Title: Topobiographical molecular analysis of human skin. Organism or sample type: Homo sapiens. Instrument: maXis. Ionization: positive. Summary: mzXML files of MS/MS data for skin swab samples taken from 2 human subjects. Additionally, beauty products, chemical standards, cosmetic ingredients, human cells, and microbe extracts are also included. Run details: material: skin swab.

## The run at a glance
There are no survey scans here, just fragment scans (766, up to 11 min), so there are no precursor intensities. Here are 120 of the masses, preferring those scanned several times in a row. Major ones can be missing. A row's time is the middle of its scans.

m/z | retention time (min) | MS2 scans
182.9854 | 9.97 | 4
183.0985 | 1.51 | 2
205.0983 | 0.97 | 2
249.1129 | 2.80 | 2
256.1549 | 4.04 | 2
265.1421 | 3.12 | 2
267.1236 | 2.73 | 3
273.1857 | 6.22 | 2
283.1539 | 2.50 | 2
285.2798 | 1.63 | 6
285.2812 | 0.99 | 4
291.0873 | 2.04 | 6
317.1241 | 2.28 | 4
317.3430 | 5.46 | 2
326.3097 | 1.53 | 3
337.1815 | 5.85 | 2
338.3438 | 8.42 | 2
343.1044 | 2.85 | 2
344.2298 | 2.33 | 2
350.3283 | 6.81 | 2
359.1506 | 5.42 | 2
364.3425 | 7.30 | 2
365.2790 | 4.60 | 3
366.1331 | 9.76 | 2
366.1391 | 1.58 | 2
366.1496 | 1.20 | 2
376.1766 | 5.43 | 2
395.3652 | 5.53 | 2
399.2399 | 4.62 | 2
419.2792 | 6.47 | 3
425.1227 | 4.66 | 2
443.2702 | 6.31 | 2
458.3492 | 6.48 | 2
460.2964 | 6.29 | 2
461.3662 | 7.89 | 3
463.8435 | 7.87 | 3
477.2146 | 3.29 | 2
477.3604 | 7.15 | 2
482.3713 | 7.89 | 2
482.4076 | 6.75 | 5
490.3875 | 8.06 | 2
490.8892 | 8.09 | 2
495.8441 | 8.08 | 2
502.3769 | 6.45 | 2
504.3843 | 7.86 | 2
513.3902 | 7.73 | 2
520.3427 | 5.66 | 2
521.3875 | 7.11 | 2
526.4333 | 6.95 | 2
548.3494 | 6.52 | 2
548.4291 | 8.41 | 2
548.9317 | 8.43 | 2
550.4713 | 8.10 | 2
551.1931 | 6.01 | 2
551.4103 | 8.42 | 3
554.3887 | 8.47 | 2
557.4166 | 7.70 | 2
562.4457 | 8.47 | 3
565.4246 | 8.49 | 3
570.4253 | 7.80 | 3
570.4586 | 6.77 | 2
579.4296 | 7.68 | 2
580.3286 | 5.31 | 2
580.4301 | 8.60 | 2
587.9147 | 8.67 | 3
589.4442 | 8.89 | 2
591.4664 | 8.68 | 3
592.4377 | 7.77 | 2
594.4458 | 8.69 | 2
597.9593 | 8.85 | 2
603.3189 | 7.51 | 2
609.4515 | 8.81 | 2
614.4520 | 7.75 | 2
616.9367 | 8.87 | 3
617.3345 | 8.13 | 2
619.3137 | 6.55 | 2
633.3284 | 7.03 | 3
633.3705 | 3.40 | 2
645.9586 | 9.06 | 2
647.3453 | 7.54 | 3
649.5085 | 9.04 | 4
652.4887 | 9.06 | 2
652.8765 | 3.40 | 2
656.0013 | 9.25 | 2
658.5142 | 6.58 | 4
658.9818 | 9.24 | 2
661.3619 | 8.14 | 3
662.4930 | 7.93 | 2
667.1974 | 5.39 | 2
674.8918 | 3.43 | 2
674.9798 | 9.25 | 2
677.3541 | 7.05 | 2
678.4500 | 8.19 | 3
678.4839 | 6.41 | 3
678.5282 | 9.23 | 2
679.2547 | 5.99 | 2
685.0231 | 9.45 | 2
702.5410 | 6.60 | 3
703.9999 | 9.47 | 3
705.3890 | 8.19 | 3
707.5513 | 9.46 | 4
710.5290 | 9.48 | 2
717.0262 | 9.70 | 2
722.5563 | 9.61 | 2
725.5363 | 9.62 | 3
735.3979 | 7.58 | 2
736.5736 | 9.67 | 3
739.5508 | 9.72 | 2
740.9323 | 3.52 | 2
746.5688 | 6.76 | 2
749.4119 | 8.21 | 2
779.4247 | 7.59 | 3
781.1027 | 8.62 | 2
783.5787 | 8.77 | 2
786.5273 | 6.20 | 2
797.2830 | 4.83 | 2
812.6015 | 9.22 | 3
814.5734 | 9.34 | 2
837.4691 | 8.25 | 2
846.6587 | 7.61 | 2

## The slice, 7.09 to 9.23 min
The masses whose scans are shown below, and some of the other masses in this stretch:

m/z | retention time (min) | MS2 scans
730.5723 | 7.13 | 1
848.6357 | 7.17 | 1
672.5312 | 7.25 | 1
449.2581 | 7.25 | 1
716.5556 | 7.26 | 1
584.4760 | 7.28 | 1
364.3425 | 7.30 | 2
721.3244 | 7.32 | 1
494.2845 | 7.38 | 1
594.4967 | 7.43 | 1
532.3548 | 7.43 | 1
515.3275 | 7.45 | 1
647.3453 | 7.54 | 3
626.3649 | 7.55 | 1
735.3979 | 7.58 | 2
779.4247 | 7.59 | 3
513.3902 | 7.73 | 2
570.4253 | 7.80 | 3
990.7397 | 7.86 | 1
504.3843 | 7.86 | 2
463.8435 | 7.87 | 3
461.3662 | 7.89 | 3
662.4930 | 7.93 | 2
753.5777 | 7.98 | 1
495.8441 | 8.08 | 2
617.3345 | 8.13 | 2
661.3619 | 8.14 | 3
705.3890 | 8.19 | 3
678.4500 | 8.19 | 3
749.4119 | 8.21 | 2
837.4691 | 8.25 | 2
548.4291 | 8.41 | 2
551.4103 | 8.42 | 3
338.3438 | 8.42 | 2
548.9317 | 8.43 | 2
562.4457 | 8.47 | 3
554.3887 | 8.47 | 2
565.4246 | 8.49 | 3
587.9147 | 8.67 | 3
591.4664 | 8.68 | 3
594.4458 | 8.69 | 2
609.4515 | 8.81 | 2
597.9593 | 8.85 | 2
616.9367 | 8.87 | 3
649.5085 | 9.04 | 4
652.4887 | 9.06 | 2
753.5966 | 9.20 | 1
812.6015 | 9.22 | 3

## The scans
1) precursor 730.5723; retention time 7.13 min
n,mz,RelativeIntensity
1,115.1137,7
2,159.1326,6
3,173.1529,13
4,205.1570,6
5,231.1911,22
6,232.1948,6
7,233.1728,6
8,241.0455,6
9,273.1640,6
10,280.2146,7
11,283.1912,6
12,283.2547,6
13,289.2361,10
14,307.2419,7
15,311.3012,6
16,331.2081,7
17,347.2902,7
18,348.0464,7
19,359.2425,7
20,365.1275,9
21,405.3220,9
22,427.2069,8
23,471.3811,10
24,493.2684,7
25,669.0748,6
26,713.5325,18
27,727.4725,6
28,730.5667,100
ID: Best ion formula, uncertain: C37H80NO12+. This ion alone may not settle the call.

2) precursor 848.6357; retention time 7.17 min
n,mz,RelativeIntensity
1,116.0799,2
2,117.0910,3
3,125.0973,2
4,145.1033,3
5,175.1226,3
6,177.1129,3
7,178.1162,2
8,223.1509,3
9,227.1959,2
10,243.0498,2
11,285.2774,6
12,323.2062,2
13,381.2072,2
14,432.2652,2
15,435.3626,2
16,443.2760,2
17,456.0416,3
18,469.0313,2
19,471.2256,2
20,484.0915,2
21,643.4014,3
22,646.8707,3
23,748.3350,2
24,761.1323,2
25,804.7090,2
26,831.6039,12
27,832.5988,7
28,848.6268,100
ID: Composition C42H90NO15+; not identified further. A better scan would help confirm this.

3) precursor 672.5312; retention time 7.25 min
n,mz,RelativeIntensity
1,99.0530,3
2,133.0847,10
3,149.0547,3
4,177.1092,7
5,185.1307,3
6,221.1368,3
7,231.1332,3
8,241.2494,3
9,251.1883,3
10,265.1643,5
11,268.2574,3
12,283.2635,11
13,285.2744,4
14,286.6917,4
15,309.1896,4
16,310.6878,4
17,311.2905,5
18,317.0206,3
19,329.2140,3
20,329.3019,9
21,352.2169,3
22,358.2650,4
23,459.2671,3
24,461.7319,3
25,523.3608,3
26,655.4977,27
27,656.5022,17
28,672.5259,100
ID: Ion C34H74NO11+, likely [M+NH4]+ of C34H70O11; structure open. A better scan would help confirm this.
Peak formulas, by exact mass:
  133.0847 = C6H13O3+
  177.1092 = C8H17O4+
  185.1307 = C14H17+
  221.1368 = C10H21O5+
  241.2494 = C16H33O+
  265.1643 = C12H25O6+
  283.2635 = C18H35O2+
  285.2744 = C18H37O2+
  309.1896 = C14H29O7+
  311.2905 = C20H39O2+
  329.3019 = C20H41O3+
  655.4977 = C34H71O11+ loss of NH3
  672.5259 = C34H74NO11+ (precursor)

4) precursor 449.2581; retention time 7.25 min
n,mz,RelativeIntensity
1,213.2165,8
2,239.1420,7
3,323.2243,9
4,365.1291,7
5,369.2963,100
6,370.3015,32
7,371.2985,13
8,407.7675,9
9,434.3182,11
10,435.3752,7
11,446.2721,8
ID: [M+Na]+ of C20H42O7S; probably 2-[2-(2-tetradecoxyethoxy)ethoxy]ethyl hydrogen sulfate, CCCCCCCCCCCCCCOCCOCCOCCOS(=O)(=O)O or a near isomer. Class: Organic sulfuric acids and derivatives.
Peak formulas, by exact mass:
  323.2243 = C16H35O4S+
  369.2963 = C20H42NaO4+ loss of SO3

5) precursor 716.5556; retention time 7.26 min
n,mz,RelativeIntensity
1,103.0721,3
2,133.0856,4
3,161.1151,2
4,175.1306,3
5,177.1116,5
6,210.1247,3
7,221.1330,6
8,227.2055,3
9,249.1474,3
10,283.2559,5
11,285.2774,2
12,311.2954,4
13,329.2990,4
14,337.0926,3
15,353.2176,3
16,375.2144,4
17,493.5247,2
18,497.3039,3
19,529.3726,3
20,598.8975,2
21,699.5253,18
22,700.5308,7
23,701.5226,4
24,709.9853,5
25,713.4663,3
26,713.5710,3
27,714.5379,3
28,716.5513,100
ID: Ion C36H78NO12+, likely [M+NH4]+ of C36H74O12; structure open. A better scan would help confirm this.
Peak formulas, by exact mass:
  133.0856 = C6H13O3+
  161.1151 = C8H17O3+
  175.1306 = C9H19O3+
  177.1116 = C8H17O4+
  210.1247 = C15H16N+
  221.1330 = C17H17+
  249.1474 = C15H21O3+
  285.2774 = C18H37O2+
  311.2954 = C20H39O2+
  375.2144 = C22H31O5+
  699.5253 = C36H75O12+ loss of NH3
  716.5513 = C36H78NO12+ (precursor)
Ranked candidates for C36H74O12 [M+NH4]+:
  CCCCCCCCCCCCCCOCCOCCOCCOCCOCCOCCOCCOCCOCCOCCOCCO (0.27)
  something else (0.73)

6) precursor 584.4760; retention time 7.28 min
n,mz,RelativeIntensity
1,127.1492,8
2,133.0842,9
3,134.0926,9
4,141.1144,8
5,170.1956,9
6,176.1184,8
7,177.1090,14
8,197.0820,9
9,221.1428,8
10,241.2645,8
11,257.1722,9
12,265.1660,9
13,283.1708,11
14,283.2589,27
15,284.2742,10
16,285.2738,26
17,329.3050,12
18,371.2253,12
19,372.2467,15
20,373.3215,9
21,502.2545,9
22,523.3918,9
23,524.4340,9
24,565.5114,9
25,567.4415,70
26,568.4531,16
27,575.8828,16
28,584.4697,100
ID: [M+NH4]+ of C30H62O9; a weak lead is CCCCCCCCCCCCCCOCCOCCOCCOCCOCCOCCOCCOCCO or something close to it. A better scan would help confirm this.
Peak formulas, by exact mass:
  127.1492 = C9H19+
  133.0842 = C6H13O3+
  257.1722 = C14H25O4+
  283.2589 = C18H35O2+
  285.2738 = C18H37O2+
  371.2253 = C16H35O9+
  567.4415 = C30H63O9+ loss of NH3
  584.4697 = C30H66NO9+ (precursor)

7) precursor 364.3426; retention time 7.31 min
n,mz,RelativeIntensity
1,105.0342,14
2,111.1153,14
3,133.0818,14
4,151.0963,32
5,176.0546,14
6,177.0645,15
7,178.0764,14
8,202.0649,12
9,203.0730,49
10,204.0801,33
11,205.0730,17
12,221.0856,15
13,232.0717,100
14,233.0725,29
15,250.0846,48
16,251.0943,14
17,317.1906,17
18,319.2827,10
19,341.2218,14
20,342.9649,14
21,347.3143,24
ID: Composition C20H46NO4+; not identified further. A better scan would help confirm this. Much of the strong signal is not assigned to this ion.

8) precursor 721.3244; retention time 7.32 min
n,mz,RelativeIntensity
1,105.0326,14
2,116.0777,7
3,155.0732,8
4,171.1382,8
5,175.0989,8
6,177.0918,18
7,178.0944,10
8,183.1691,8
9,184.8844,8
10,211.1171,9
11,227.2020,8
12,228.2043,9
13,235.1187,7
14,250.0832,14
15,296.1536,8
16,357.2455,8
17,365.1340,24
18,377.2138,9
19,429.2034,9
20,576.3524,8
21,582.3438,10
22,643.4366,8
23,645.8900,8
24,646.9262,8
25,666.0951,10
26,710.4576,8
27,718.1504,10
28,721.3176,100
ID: Best ion formula, uncertain: C38H50NaO12+. A better scan would help confirm this.
Peak formulas, by exact mass:
  105.0326 = C7H5O+
  171.1382 = C10H19O2+
  177.0918 = C11H13O2+
  211.1171 = C8H19O6+
  227.2020 = C14H27O2+
  235.1187 = C10H19O6+
  721.3176 = C38H50NaO12+ (precursor)

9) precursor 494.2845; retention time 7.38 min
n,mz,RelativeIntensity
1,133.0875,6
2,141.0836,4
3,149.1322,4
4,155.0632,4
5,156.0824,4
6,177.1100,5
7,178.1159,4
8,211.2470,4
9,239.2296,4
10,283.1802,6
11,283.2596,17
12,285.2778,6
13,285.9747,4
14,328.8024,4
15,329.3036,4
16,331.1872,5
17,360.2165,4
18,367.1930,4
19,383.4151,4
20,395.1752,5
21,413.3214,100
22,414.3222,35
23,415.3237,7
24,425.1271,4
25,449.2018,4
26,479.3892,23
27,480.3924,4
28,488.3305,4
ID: Best ion formula, uncertain: C22H46NaO8S+. What was isolated is the M+1 isotope of that ion.

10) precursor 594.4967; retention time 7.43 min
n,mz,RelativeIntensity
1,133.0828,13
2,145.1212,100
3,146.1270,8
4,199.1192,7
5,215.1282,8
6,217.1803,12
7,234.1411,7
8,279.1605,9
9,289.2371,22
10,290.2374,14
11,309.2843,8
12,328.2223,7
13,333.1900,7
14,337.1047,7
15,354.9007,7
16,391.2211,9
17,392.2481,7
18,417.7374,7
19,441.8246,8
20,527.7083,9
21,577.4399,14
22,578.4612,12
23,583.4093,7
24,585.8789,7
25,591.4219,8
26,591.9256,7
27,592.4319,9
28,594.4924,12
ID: Ion C32H68NO8+, likely [M+NH4]+ of C32H64O8; structure open. A better scan would help confirm this.
Peak formulas, by exact mass:
  145.1212 = C8H17O2+
  215.1282 = C11H19O4+
  217.1803 = C12H25O3+
  289.2371 = C16H33O4+
  578.4612 = C31H64NO8+ loss of CH4
  594.4924 = C32H68NO8+ (precursor)
Ranked candidates for C32H64O8 [M+NH4]+:
  1,6,11,16,21,26,31,36-octaoxacyclotetracontane, C1CCOCCCCOCCCCOCCCCOCCCCOCCCCOCCCCOCCCCOC1 (0.31)
  something else (0.69)

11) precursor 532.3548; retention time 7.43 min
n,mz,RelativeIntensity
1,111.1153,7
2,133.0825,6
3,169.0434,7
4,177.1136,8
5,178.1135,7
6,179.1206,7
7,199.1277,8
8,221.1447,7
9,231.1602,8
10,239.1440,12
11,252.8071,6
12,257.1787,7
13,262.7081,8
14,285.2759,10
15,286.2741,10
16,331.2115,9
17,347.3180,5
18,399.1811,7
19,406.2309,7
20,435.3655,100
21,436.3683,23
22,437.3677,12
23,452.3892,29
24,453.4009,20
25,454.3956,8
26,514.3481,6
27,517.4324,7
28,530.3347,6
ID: Best ion formula, uncertain: C24H54NO9S+. A better scan would help confirm this.
Peak formulas, by exact mass:
  111.1153 = C8H15+
  285.2759 = C18H37O2+
  286.2741 = C17H36NO2+
  435.3655 = C24H51O6+ loss of H3NO3S
Ranked candidates for C24H50O9S [M+NH4]+:
  CCCCCCCCCCCCCCOCCOCCOCCOCCOCCOS(=O)(=O)O (0.33)
  something else (0.67)

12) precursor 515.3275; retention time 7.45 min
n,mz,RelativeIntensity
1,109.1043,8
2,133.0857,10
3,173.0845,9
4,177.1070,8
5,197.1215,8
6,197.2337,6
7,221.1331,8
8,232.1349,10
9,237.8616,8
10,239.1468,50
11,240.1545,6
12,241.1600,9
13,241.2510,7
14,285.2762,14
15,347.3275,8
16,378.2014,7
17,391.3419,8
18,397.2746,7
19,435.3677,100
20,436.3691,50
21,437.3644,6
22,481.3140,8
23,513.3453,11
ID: [M+H]+ of C24H50O9S; a weak lead is CCCCCCCCCCCCCCOCCOCCOCCOCCOCCOS(=O)(=O)O or something close to it.
Peak formulas, by exact mass:
  133.0857 = C6H13O3+
  241.2510 = C16H33O+
  285.2762 = C18H37O2+
  391.3419 = C22H47O5+
  435.3677 = C24H51O6+ loss of SO3

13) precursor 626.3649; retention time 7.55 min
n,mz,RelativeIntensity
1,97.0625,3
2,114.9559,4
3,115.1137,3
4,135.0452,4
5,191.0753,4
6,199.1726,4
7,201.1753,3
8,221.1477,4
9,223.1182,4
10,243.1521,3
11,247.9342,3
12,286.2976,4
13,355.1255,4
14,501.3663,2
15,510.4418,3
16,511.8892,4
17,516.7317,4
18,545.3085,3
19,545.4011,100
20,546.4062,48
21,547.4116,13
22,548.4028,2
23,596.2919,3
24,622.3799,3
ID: Best ion formula, uncertain: C28H58NaO11S+. What was isolated is the M+1 isotope of that ion.

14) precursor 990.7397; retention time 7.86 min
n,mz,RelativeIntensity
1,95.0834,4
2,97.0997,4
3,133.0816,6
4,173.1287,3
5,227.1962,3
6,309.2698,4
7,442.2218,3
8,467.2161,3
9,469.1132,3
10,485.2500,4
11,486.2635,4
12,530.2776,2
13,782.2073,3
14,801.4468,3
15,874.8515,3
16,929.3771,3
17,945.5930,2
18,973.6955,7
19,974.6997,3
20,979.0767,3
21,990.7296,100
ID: Best ion formula, uncertain: C54H104NO14+. This ion alone may not settle the call.

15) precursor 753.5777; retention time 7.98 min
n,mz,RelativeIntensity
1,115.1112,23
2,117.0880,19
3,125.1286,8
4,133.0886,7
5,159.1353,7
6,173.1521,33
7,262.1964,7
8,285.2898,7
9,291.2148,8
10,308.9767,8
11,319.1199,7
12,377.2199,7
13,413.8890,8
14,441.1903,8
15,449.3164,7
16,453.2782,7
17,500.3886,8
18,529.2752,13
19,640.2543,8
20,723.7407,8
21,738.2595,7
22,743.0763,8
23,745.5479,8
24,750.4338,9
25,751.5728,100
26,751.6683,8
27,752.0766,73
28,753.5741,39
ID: Best ion formula, uncertain: C40H81O12+. This ion alone may not settle the call.

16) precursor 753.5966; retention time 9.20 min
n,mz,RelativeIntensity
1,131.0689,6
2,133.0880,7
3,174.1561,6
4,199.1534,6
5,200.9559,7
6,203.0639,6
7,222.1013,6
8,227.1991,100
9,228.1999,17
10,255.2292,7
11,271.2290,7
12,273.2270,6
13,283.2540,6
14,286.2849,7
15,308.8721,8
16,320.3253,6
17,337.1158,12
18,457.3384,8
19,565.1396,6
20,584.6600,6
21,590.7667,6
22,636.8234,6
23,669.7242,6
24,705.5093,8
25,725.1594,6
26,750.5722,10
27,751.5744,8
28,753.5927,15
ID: Best ion formula, uncertain: C40H82NO11+. What was isolated is the M+1 isotope of that ion.

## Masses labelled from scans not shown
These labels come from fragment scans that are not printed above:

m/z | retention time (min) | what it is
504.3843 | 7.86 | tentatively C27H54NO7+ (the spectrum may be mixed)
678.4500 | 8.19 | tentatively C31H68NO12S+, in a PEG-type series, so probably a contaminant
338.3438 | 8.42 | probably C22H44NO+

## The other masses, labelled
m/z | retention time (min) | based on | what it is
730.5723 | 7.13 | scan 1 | tentatively C37H80NO12+
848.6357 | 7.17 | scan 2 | probably C42H90NO15+
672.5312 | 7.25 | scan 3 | probably C34H70O11 [M+NH4]+
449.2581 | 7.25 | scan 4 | likely 2-[2-(2-tetradecoxyethoxy)ethoxy]ethyl hydrogen sulfate or an isomer, C20H42O7S [M+Na]+, usually a lab contaminant
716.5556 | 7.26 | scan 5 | probably C36H74O12 [M+NH4]+
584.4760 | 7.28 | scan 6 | tentatively CCCCCCCCCCCCCCOCCOCCOCCOCCOCCOCCOCCOCCO or an isomer, C30H62O9 [M+NH4]+, usually a lab contaminant
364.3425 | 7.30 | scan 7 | probably C20H46NO4+ (the spectrum may be mixed)
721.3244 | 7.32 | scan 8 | tentatively C38H50NaO12+
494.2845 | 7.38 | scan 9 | perhaps an isotope peak of C22H46NaO8S+
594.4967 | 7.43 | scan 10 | probably C32H64O8 [M+NH4]+
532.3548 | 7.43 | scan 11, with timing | probably [M+NH4]+ of the molecule that gives 515.3275 (tentatively CCCCCCCCCCCCCCOCCOCCOCCOCCOCCOS(=O)(=O)O or an isomer), usually a lab contaminant
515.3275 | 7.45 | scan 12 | tentatively CCCCCCCCCCCCCCOCCOCCOCCOCCOCCOS(=O)(=O)O or an isomer, C24H50O9S [M+H]+, usually a lab contaminant
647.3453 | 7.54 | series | probably an ethoxylated polymer, one of a series with steps of C2H4O
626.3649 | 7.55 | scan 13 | perhaps an isotope peak of C28H58NaO11S+
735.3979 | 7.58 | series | probably an ethoxylated polymer, one of a series with steps of C2H4O
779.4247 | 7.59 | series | probably an ethoxylated polymer, one of a series with steps of C2H4O
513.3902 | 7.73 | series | probably an ethoxylated polymer, one of a series with steps of C2H4O
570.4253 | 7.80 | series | probably an ethoxylated polymer, one of a series with steps of C2H4O
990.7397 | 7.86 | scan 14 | tentatively C54H104NO14+
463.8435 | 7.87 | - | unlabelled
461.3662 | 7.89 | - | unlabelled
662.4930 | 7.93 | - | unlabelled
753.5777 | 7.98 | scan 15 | tentatively C40H81O12+
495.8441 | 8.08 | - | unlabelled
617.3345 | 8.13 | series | probably an ethoxylated polymer, one of a series with steps of C2H4O
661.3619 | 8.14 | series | probably an ethoxylated polymer, one of a series with steps of C2H4O
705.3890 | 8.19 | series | probably an ethoxylated polymer, one of a series with steps of C2H4O
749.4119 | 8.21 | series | probably an ethoxylated polymer, one of a series with steps of C2H4O
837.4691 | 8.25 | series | probably an ethoxylated polymer, one of a series with steps of C2H4O
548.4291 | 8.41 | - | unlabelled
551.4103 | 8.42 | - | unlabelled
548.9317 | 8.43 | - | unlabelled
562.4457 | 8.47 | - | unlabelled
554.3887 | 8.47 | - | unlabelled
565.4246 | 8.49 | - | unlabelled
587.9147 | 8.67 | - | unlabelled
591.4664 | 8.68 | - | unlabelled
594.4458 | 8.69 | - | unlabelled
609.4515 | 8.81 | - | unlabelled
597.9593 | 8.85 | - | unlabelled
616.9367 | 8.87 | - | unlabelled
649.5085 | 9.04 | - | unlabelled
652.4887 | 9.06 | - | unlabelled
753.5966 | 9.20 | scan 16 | perhaps an isotope peak of C40H82NO11+
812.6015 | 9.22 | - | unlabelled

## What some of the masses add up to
- At 7.45 min, 2 masses probably come from one molecule, tentatively CCCCCCCCCCCCCCOCCOCCOCCOCCOCCOS(=O)(=O)O or an isomer (C24H50O9S), usually a lab contaminant: 515.3275 [M+H]+ and 532.3548 [M+NH4]+.